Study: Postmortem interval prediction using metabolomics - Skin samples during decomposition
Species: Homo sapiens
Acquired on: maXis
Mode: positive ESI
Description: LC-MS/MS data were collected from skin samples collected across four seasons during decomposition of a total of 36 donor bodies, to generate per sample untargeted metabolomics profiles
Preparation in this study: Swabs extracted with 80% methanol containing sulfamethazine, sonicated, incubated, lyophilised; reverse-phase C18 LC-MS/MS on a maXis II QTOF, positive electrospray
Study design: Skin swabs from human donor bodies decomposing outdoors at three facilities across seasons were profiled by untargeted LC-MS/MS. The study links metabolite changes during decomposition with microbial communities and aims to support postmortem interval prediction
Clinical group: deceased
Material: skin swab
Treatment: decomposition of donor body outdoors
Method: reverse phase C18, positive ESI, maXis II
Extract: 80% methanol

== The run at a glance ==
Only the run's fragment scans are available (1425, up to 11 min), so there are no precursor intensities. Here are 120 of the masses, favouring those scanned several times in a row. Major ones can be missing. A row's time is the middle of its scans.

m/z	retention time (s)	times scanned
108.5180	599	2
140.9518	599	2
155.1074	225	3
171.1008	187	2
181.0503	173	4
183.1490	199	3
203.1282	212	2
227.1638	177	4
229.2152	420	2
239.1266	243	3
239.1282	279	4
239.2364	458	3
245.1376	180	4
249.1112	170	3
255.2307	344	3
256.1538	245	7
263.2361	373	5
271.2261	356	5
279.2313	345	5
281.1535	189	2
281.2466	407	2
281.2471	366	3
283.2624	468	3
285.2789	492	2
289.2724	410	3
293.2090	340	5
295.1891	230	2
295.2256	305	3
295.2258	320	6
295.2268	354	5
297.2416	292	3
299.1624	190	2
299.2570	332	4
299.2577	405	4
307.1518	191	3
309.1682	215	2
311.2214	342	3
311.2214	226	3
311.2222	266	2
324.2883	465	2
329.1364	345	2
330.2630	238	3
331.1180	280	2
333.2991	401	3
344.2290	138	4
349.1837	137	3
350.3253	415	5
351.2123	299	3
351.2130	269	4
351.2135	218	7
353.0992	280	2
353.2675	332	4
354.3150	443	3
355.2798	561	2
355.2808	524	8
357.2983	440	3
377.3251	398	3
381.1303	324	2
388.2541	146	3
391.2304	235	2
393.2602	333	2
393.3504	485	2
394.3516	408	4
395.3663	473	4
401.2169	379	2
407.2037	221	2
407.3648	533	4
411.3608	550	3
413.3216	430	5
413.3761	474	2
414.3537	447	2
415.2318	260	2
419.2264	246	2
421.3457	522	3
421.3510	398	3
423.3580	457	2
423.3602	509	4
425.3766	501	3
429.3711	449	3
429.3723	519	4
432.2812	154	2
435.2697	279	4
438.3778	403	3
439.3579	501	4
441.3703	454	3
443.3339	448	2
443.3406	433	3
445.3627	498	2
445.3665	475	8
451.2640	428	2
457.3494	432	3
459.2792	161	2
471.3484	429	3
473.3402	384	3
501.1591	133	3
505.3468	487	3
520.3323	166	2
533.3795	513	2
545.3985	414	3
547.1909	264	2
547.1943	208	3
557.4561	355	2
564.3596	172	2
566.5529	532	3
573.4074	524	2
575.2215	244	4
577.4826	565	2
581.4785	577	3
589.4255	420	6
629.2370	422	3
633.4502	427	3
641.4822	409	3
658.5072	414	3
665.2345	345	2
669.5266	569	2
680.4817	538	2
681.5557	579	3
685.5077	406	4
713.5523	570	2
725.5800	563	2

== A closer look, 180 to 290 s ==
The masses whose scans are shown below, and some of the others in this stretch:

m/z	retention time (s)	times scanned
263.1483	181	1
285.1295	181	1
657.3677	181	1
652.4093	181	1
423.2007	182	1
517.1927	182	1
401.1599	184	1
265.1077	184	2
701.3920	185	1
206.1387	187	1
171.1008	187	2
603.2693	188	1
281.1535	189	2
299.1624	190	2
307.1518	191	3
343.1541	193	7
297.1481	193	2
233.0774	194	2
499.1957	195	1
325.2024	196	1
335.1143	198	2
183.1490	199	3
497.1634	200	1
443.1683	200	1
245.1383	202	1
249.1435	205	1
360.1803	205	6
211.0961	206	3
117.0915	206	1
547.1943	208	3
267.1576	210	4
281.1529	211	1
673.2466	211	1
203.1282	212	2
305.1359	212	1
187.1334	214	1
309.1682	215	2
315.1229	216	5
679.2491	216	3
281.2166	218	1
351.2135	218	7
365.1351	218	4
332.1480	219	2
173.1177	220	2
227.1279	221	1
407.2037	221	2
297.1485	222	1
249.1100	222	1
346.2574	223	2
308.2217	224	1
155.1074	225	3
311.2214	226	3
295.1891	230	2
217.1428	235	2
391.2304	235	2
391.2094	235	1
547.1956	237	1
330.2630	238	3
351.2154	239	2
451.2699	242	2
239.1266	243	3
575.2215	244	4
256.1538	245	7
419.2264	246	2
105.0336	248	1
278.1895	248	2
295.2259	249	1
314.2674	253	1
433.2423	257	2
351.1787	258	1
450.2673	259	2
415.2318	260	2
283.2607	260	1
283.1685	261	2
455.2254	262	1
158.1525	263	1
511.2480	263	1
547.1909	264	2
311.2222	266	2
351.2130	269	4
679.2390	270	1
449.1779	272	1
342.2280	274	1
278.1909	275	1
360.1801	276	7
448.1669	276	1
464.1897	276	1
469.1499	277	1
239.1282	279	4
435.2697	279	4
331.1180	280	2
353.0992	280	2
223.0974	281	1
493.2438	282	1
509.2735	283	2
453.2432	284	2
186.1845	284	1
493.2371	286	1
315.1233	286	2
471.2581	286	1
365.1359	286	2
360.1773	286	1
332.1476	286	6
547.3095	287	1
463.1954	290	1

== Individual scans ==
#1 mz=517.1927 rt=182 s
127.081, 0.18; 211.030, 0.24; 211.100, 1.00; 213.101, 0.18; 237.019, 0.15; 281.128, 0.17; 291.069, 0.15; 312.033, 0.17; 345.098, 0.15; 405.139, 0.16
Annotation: Tentative formulas, best first: C24H29N4O9+, score 0.14. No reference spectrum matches.

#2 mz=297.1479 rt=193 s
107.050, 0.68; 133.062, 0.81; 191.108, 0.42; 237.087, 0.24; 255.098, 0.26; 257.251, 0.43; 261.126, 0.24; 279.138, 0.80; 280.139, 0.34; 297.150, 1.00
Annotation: Best ion formula, uncertain: C19H21O3+. Much of the strong signal is not assigned to this ion.

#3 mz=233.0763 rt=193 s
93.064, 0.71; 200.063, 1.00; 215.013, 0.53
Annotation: The ion is C11H14NaO4+. This ion alone may not settle the call.

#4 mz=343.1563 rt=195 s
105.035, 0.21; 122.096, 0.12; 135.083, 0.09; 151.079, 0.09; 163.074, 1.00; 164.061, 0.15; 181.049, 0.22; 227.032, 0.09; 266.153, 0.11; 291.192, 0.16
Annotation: Tentatively Di(propylene glycol) dibenzoate, CC(COCC(C)OC(=O)c1ccccc1)OC(=O)c1ccccc1 or a related isomer (C20H22O5, [M+H]+). Confidence 0.57.
Candidates for C20H22O5 [M+H]+, with the chance of each: Di(propylene glycol) dibenzoate, CC(COCC(C)OC(=O)c1ccccc1)OC(=O)c1ccccc1 0.43 | none of these 0.57
Assigned peaks: 105.035 C7H5O+ | 163.074 C10H11O2+ | 181.049 C9H9O4+ | 227.032 C13H7O4+

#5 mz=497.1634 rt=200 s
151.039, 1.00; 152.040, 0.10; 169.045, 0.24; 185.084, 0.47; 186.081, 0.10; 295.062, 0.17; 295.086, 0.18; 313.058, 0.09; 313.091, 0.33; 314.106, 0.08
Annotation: Best ion formula, uncertain: C23H29O12+. This scan alone may not settle the call. Confidence 0.87.
Candidates for C23H28O12 [M+H]+, with the chance of each: COc1cc(C(=O)OCC2OC(Oc3cc(OC)c(OC)c(OC)c3)C(O)C(O)C2O)ccc1O 0.11 | none of these 0.89
Assigned peaks: 151.039 C8H7O3+ | 313.058 C13H13O9+ | 313.091 C14H17O8+

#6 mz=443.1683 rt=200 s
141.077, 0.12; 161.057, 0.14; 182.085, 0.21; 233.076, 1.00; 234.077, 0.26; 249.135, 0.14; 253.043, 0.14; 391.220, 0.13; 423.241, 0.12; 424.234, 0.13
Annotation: Best ion formula, uncertain: C22H28NaO8+. This scan alone may not settle the call. Much of the strong signal is not assigned to this ion.

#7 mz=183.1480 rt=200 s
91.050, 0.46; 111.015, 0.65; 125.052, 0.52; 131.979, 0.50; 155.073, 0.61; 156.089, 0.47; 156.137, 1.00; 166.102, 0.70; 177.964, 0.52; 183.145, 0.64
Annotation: The ion is C10H19N2O+. This scan alone may not settle the call. Much of the strong signal is not assigned to this ion.

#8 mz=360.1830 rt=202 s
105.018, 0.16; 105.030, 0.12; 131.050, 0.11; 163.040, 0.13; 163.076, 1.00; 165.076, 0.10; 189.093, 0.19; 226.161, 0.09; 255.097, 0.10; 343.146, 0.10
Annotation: Tentatively Di(propylene glycol) dibenzoate, CC(COCC(C)OC(=O)c1ccccc1)OC(=O)c1ccccc1 or a related isomer (C20H22O5, [M+NH4]+). This scan alone may not settle the call. Confidence 0.57.
Candidates for C20H22O5 [M+NH4]+, with the chance of each: Di(propylene glycol) dibenzoate, CC(COCC(C)OC(=O)c1ccccc1)OC(=O)c1ccccc1 0.23 | 2-(2-benzoyloxypropoxy)propyl benzoate, CC(COC(=O)c1ccccc1)OCC(C)OC(=O)c1ccccc1 0.08 | 2-(1-benzoyloxypropan-2-yloxy)propyl benzoate, CC(COC(=O)c1ccccc1)OC(C)COC(=O)c1ccccc1 0.07 | 3-(3-benzoyloxypropoxy)propyl benzoate, O=C(OCCCOCCCOC(=O)c1ccccc1)c1ccccc1 0.06 | none of these 0.56
Assigned peaks: 105.018 C3H5O4+ | 131.050 C9H7O+ | 163.040 C9H7O3+ | 163.076 C10H11O2+ | 165.076 C6H13O5+ | 189.093 C12H13O2+ | 226.161 C16H20N+

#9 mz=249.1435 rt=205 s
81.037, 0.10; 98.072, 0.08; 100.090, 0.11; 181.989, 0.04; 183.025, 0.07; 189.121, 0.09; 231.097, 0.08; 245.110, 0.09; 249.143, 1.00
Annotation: Best ion formula, uncertain: C13H22NaO3+. This ion alone may not settle the call.

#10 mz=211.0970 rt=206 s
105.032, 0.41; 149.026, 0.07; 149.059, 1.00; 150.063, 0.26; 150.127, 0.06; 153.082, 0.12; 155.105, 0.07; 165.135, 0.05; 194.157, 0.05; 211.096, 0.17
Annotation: [M+H]+ of C11H14O4, probably 2-(2-Hydroxyethoxy)ethyl benzoate, O=C(OCCOCCO)c1ccccc1. Confidence 0.71. Class: Benzene and substituted derivatives. This scan alone may not settle the call.
Candidates for C11H14O4 [M+H]+, with the chance of each: 2-(2-Hydroxyethoxy)ethyl benzoate, O=C(OCCOCCO)c1ccccc1 0.71 | none of these 0.29
Assigned peaks: 149.059 C9H9O2+ (*CCOC(=O)c1ccccc1) | 155.105 C9H15O2+ (C2O2 lost) | 211.096 C11H15O4+ (precursor)

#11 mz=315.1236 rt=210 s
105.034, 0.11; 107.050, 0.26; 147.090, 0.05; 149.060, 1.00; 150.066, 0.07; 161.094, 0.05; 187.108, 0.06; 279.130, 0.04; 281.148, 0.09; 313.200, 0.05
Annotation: [M+H]+ of C18H18O5, probably Diethylene glycol dibenzoate, O=C(OCCOCCOC(=O)c1ccccc1)c1ccccc1. This scan alone may not settle the call. Confidence 0.87.
Candidates for C18H18O5 [M+H]+, with the chance of each: Diethylene glycol dibenzoate, O=C(OCCOCCOC(=O)c1ccccc1)c1ccccc1 0.87 | none of these 0.13
Assigned peaks: 105.034 C7H5O+ benzoyl | 107.050 C7H7O+ (*C(=O)c1ccccc1) | 149.060 C9H9O2+ (*CCOC(=O)c1ccccc1)

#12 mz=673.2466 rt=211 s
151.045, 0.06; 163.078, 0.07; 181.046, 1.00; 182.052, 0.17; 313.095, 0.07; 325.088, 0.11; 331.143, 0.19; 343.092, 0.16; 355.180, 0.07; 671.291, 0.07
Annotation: Best ion formula, uncertain: C34H41O14+. This scan alone may not settle the call. Much of the strong signal is not assigned to this ion.

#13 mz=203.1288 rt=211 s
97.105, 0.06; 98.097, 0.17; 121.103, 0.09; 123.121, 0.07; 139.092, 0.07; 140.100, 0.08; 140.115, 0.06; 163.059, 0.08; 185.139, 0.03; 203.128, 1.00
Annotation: The ion is C10H19O4+. This scan alone may not settle the call.

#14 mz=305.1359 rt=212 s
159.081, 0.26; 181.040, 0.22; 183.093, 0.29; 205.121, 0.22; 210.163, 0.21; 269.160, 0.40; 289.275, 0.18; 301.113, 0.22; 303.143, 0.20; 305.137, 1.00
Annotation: Best ion formula, uncertain: C15H22NaO5+. This ion alone may not settle the call.

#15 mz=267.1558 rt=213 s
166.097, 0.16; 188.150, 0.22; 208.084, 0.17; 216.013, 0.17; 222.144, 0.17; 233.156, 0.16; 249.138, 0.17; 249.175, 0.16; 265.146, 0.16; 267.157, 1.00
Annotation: Best ion formula, uncertain: C15H23O4+. This scan alone may not settle the call.

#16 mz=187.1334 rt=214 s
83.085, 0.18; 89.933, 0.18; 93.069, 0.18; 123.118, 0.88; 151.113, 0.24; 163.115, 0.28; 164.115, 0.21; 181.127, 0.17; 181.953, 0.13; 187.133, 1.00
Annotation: Best ion formula, uncertain: C10H19O3+. Confidence 0.66.
Candidates for C10H18O3 [M+H]+, with the chance of each: Cyclobutyrol, CCC(C(=O)O)C1(O)CCCCC1 0.39 | 4-hydroxy-1,2,2-trimethylcyclohexane-1-carboxylic acid, CC1(C)CC(O)CCC1(C)C(=O)O 0.03 | none of these 0.58
Assigned peaks: 83.085 C6H11+ | 93.069 C7H9+ | 123.118 C9H15+ (CH2O2 + H2O lost) | 151.113 C10H15O+ (2 H2O lost) | 187.133 C10H19O3+ (precursor)

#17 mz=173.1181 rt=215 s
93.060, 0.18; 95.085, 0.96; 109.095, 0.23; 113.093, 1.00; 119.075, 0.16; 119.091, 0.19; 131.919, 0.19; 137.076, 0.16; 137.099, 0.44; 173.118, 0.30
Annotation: The ion is C9H17O3+. This scan alone may not settle the call. Much of the strong signal is not assigned to this ion.

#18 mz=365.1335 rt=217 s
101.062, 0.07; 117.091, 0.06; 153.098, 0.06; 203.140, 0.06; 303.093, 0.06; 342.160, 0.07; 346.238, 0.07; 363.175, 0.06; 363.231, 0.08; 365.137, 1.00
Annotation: The ion is C20H22NaO5+. This ion alone may not settle the call.

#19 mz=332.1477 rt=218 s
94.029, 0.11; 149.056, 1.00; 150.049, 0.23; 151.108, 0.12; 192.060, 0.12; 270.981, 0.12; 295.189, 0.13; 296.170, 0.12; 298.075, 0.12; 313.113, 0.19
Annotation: Best ion formula, uncertain: C18H22NO5+. This scan alone may not settle the call. Much of the strong signal is not assigned to this ion.

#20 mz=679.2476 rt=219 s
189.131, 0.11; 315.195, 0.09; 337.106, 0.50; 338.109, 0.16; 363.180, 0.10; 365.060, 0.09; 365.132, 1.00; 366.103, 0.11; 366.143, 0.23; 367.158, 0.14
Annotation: Best ion formula, uncertain: C35H35N8O5S+. This scan alone may not settle the call. Confidence 0.70.
Candidates for C35H34N8O5S [M+H]+, with the chance of each: [C-]#[N+]C(=Cc1cc2c(s1)-c1ccc(N(C)CCOC(=O)NCc3ccc(COc4nc(N)nc5nc[nH]c45)cc3)cc1C2(C)C)C(=O)OC 0.18 | COC(=O)C(C#N)=Cc1cc2c(s1)-c1ccc(N(C)CCOC(=O)NCc3ccc(COc4nc(N)nc5nc[nH]c45)cc3)cc1C2(C)C 0.10 | none of these 0.72
Assigned peaks: 189.131 C10H21OS+

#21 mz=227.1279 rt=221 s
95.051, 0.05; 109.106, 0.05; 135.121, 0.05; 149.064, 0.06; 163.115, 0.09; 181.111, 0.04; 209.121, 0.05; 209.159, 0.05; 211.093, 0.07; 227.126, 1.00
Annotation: The ion is C12H19O4+. This scan alone may not settle the call.

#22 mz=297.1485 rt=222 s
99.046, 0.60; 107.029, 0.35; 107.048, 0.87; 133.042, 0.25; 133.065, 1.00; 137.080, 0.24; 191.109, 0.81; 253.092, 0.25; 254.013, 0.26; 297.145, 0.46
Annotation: Best ion formula, uncertain: C19H21O3+. Much of the strong signal is not assigned to this ion.

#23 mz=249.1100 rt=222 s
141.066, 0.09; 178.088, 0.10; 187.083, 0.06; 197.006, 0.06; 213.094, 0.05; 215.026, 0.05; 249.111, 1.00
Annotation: Best ion formula, uncertain: C12H18NaO4+. This ion alone may not settle the call.

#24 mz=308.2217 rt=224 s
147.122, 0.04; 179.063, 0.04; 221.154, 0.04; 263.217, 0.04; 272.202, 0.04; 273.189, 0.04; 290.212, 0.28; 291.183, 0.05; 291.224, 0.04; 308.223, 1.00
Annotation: Best ion formula, uncertain: C18H30NO3+.

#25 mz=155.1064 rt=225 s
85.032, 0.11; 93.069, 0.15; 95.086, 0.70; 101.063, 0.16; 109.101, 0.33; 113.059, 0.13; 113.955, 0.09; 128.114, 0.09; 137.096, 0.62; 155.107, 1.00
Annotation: Ion C9H15O2+, likely [M+H]+ of C9H14O2; structure open. Confidence 0.89. Class: Lactones. This scan alone may not settle the call.
Candidates for C9H14O2 [M+H]+, with the chance of each: 5-pent-1-enyloxolan-2-one, CCCC=CC1CCC(=O)O1 0.14 | 5-(3-methylbut-1-enyl)oxolan-2-one, CC(C)C=CC1CCC(=O)O1 0.03 | none of these 0.83
Assigned peaks: 93.069 C7H9+ (C2H6O2 lost) | 95.086 C7H11+ (C2H4O2 lost) | 109.101 C8H13+ (CH2O2 lost) | 113.059 C6H9O2+ (C3H6 lost) | 137.096 C9H13O+ (H2O lost) | 155.107 C9H15O2+ (precursor)

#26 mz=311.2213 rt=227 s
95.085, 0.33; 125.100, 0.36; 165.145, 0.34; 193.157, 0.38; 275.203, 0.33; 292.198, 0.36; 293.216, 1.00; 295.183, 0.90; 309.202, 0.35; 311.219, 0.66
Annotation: Best ion formula, uncertain: C18H31O4+. This scan alone may not settle the call. Much of the strong signal is not assigned to this ion.

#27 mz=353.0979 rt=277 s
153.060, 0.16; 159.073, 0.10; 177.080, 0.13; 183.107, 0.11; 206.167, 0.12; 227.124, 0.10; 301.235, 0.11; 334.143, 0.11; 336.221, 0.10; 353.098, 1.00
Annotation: Best ion formula, uncertain: C18H18NaO6+. This ion alone may not settle the call.

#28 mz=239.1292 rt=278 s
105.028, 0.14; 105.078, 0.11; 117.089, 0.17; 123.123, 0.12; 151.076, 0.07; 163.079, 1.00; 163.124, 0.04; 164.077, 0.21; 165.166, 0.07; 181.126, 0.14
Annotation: The ion is C13H19O4+. This scan alone may not settle the call. Much of the strong signal is not assigned to this ion.

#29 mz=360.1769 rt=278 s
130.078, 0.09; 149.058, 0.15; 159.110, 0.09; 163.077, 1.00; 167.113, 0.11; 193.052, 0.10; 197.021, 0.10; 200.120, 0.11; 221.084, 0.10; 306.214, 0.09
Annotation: Best ion formula, uncertain: C20H26NO5+. This scan alone may not settle the call. Confidence 0.87.
Assigned peaks: 163.077 C10H11O2+

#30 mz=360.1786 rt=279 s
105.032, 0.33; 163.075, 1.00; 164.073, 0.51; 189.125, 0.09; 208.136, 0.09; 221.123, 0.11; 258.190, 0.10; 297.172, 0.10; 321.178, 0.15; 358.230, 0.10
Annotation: [M+NH4]+ of C20H22O5; probably Di(propylene glycol) dibenzoate, CC(COCC(C)OC(=O)c1ccccc1)OC(=O)c1ccccc1 or a near isomer. Confidence 0.79. Class: Benzene and substituted derivatives. This scan alone may not settle the call.
Candidates for C20H22O5 [M+NH4]+, with the chance of each: Di(propylene glycol) dibenzoate, CC(COCC(C)OC(=O)c1ccccc1)OC(=O)c1ccccc1 0.46 | 2-(2-benzoyloxypropoxy)propyl benzoate, CC(COC(=O)c1ccccc1)OCC(C)OC(=O)c1ccccc1 0.19 | 2-(1-benzoyloxypropan-2-yloxy)propyl benzoate, CC(COC(=O)c1ccccc1)OC(C)COC(=O)c1ccccc1 0.09 | 3-(3-benzoyloxypropoxy)propyl benzoate, O=C(OCCCOCCCOC(=O)c1ccccc1)c1ccccc1 0.08 | none of these 0.18
Assigned peaks: 105.032 C7H5O+ | 163.075 C10H11O2+

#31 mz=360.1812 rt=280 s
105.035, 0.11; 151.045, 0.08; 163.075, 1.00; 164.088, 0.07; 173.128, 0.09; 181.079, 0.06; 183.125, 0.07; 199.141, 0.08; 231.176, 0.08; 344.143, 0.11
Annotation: Best ion formula, uncertain: C20H26NO5+. This scan alone may not settle the call. Confidence 0.87.
Assigned peaks: 105.035 C7H5O+ | 163.075 C10H11O2+ | 231.176 C16H23O+

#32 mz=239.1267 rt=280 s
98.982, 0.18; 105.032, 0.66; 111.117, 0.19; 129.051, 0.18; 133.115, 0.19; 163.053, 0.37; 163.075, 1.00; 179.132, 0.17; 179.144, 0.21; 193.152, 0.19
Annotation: Ion C13H19O4+, likely [M+H]+ of C13H18O4; structure open. This scan alone may not settle the call. Confidence 0.88.
Candidates for C13H18O4 [M+H]+, with the chance of each: 1-(2-hydroxypropoxy)propan-2-yl benzoate, CC(O)COCC(C)OC(=O)c1ccccc1 0.30 | 1-(1-hydroxypropan-2-yloxy)propan-2-yl benzoate, CC(CO)OCC(C)OC(=O)c1ccccc1 0.07 | none of these 0.63
Assigned peaks: 105.032 C7H5O+ | 111.117 C8H15+ | 163.075 C10H11O2+ (C3H8O2 lost)

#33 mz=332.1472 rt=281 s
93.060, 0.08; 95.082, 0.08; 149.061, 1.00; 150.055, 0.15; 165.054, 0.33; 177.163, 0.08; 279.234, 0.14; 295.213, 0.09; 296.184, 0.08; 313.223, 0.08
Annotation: Best ion formula, uncertain: C18H22NO5+. Confidence 0.52.
Assigned peaks: 149.061 C9H9O2+ | 150.055 C8H8NO2+ | 165.054 C9H9O3+

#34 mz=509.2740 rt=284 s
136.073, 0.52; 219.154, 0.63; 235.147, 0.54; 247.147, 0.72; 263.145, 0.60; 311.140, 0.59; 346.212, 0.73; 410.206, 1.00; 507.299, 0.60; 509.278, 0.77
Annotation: Best ion formula, uncertain: C28H37N4O5+. Confidence 0.54.
Assigned peaks: 235.147 C18H19+ | 247.147 C19H19+ | 263.145 C19H19O+ | 311.140 C18H19N2O3+ | 346.212 C19H28N3O3+ | 410.206 C23H28N3O4+ (C5H9NO lost) | 509.278 C28H37N4O5+ (precursor)

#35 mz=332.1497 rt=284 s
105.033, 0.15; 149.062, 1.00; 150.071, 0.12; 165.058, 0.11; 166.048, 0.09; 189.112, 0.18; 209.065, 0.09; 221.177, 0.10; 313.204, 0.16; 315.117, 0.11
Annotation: The ion is C18H22NO5+. This scan alone may not settle the call. Much of the strong signal is not assigned to this ion.

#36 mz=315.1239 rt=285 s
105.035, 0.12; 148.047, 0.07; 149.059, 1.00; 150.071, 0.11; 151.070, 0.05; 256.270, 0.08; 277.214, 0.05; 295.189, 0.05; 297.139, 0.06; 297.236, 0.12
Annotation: Tentatively Diethylene glycol dibenzoate, O=C(OCCOCCOC(=O)c1ccccc1)c1ccccc1 or a related isomer (C18H18O5, [M+H]+). Confidence 0.57.
Candidates for C18H18O5 [M+H]+, with the chance of each: Diethylene glycol dibenzoate, O=C(OCCOCCOC(=O)c1ccccc1)c1ccccc1 0.43 | none of these 0.57
Assigned peaks: 105.035 C7H5O+ | 149.059 C9H9O2+

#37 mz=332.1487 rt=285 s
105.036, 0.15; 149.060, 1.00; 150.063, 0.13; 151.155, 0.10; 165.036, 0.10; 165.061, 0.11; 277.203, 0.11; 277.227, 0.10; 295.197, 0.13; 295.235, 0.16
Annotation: Best ion formula, uncertain: C18H22NO5+. Much of the strong signal is not assigned to this ion.

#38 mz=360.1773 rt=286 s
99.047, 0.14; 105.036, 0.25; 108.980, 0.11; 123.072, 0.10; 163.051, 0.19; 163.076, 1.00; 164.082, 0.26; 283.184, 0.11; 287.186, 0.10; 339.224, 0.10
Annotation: Best ion formula, uncertain: C20H26NO5+. This scan alone may not settle the call.

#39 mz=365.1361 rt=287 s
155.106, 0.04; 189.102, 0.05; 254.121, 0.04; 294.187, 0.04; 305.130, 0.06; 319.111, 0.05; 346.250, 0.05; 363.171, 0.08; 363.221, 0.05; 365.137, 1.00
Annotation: The ion is C20H22NaO5+. This ion alone may not settle the call.

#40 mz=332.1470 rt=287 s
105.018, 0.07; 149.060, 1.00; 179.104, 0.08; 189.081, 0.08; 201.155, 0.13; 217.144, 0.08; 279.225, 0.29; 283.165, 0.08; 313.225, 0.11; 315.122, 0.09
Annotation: Best ion formula, uncertain: C18H22NO5+. This scan alone may not settle the call. Confidence 0.78.
Assigned peaks: 105.018 C3H5O4+ | 149.060 C9H9O2+ | 315.122 C18H19O5+ (NH3 lost)

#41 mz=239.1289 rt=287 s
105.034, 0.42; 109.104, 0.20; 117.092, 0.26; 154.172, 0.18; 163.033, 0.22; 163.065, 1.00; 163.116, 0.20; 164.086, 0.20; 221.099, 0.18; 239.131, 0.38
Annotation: The ion is C13H19O4+. This scan alone may not settle the call. Much of the strong signal is not assigned to this ion.

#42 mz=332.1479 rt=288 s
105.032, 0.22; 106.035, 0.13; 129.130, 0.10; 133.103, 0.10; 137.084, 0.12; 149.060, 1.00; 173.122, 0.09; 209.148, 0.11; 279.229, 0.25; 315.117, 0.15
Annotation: Best ion formula, uncertain: C18H22NO5+. Confidence 0.57.
Candidates for C18H18O5 [M+NH4]+, with the chance of each: Diethylene glycol dibenzoate, O=C(OCCOCCOC(=O)c1ccccc1)c1ccccc1 0.15 | none of these 0.85
Assigned peaks: 105.032 C7H5O+ | 133.103 C10H13+ | 149.060 C9H9O2+

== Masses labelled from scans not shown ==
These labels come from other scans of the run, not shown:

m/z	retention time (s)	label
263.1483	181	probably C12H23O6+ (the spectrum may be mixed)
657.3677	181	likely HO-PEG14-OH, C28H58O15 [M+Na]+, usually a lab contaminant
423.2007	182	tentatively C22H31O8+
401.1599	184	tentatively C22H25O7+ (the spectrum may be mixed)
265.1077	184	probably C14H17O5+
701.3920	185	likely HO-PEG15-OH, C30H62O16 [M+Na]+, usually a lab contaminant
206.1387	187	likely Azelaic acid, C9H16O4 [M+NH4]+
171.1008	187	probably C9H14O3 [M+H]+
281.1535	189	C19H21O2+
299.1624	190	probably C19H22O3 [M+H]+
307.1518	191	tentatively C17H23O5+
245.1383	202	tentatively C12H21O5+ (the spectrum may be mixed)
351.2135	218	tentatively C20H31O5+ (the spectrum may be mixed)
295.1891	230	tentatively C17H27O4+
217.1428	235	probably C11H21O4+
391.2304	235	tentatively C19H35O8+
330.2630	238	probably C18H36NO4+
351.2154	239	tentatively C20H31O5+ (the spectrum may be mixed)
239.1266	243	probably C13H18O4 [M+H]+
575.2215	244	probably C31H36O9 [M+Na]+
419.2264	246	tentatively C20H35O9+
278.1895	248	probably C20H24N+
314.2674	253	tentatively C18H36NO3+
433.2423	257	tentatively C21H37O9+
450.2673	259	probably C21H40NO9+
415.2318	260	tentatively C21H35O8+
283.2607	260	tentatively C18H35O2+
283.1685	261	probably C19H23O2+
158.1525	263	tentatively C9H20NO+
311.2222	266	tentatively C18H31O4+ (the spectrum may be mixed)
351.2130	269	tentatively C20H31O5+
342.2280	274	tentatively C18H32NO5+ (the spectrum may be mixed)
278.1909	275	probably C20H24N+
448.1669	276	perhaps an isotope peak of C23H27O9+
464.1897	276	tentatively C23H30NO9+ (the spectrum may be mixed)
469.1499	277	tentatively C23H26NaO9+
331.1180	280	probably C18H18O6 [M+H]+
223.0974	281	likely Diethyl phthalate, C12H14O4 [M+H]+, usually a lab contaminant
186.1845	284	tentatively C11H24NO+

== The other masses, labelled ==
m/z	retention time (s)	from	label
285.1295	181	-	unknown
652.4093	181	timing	probably [M+NH4]+ of the molecule that gives 657.3677 (likely HO-PEG14-OH), usually a lab contaminant
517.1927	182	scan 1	unknown
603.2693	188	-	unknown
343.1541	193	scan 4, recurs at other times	tentatively Di(propylene glycol) dibenzoate or an isomer, C20H22O5 [M+H]+, usually a lab contaminant (perhaps background, or a peak's tail)
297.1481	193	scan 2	tentatively C19H21O3+ (the spectrum may be mixed)
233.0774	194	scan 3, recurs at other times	probably C11H14NaO4+ (perhaps background, or a peak's tail)
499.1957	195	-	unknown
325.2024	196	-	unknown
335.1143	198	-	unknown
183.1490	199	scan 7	probably C10H19N2O+ (the spectrum may be mixed)
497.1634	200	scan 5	tentatively C23H29O12+
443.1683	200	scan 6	tentatively C22H28NaO8+ (the spectrum may be mixed)
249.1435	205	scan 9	tentatively C13H22NaO3+
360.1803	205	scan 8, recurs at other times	tentatively Di(propylene glycol) dibenzoate or an isomer, C20H22O5 [M+NH4]+, usually a lab contaminant (perhaps background, or a peak's tail)
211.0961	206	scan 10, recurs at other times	likely 2-(2-Hydroxyethoxy)ethyl benzoate, C11H14O4 [M+H]+, usually a lab contaminant (perhaps background, or a peak's tail)
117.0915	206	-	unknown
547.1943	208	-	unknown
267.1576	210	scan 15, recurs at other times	tentatively C15H23O4+ (perhaps background, or a peak's tail)
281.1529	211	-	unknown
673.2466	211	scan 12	tentatively C34H41O14+ (the spectrum may be mixed)
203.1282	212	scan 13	probably C10H19O4+
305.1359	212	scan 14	tentatively C15H22NaO5+
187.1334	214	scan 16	tentatively C10H19O3+
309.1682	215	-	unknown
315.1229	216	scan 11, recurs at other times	likely Diethylene glycol dibenzoate, C18H18O5 [M+H]+, usually a lab contaminant (perhaps background, or a peak's tail)
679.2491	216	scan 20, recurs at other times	tentatively C35H35N8O5S+ (perhaps background, or a peak's tail)
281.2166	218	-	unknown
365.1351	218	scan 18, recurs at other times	probably C20H22NaO5+ (perhaps background, or a peak's tail)
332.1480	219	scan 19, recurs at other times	tentatively C18H22NO5+ (the spectrum may be mixed) (perhaps background, or a peak's tail)
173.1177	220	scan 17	probably C9H17O3+ (the spectrum may be mixed)
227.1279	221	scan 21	probably C12H19O4+
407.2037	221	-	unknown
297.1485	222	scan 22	tentatively C19H21O3+ (the spectrum may be mixed)
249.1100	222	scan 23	tentatively C12H18NaO4+
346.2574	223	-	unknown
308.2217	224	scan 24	tentatively C18H30NO3+
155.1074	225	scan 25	probably C9H14O2 [M+H]+
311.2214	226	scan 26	tentatively C18H31O4+ (the spectrum may be mixed)
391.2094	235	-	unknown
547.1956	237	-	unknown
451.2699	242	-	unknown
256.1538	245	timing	probably [M+NH4]+ of the molecule that gives 239.1266 (C13H18O4)
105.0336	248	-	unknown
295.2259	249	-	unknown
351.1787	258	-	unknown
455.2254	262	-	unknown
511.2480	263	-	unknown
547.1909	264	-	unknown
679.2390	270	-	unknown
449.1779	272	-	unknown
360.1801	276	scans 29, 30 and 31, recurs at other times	likely Di(propylene glycol) dibenzoate or an isomer, C20H22O5 [M+NH4]+, usually a lab contaminant (perhaps background, or a peak's tail)
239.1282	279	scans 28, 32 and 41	probably C13H18O4 [M+H]+
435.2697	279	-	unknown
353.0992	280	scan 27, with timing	probably [M+Na]+ of the molecule that gives 331.1180 (C18H18O6)
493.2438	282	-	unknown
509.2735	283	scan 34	tentatively C28H37N4O5+
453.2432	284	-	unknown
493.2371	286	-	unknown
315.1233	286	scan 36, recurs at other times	tentatively Diethylene glycol dibenzoate or an isomer, C18H18O5 [M+H]+, usually a lab contaminant (perhaps background, or a peak's tail)
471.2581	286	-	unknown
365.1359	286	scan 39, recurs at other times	probably C20H22NaO5+ (perhaps background, or a peak's tail)
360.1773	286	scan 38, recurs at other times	tentatively C20H26NO5+ (perhaps background, or a peak's tail)
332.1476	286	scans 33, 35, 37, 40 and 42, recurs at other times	tentatively C18H22NO5+ (perhaps background, or a peak's tail)
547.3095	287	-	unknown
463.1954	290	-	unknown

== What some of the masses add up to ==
- At 181 s, 2 masses probably come from one molecule, likely HO-PEG14-OH (C28H58O15), usually a lab contaminant: 657.3677 [M+Na]+ and 652.4093 [M+NH4]+.
- At 243 s, 2 masses probably come from one molecule, C13H18O4: 239.1266 [M+H]+ and 256.1538 [M+NH4]+.
- At 280 s, 2 masses probably come from one molecule, C18H18O6: 331.1180 [M+H]+ and 353.0992 [M+Na]+.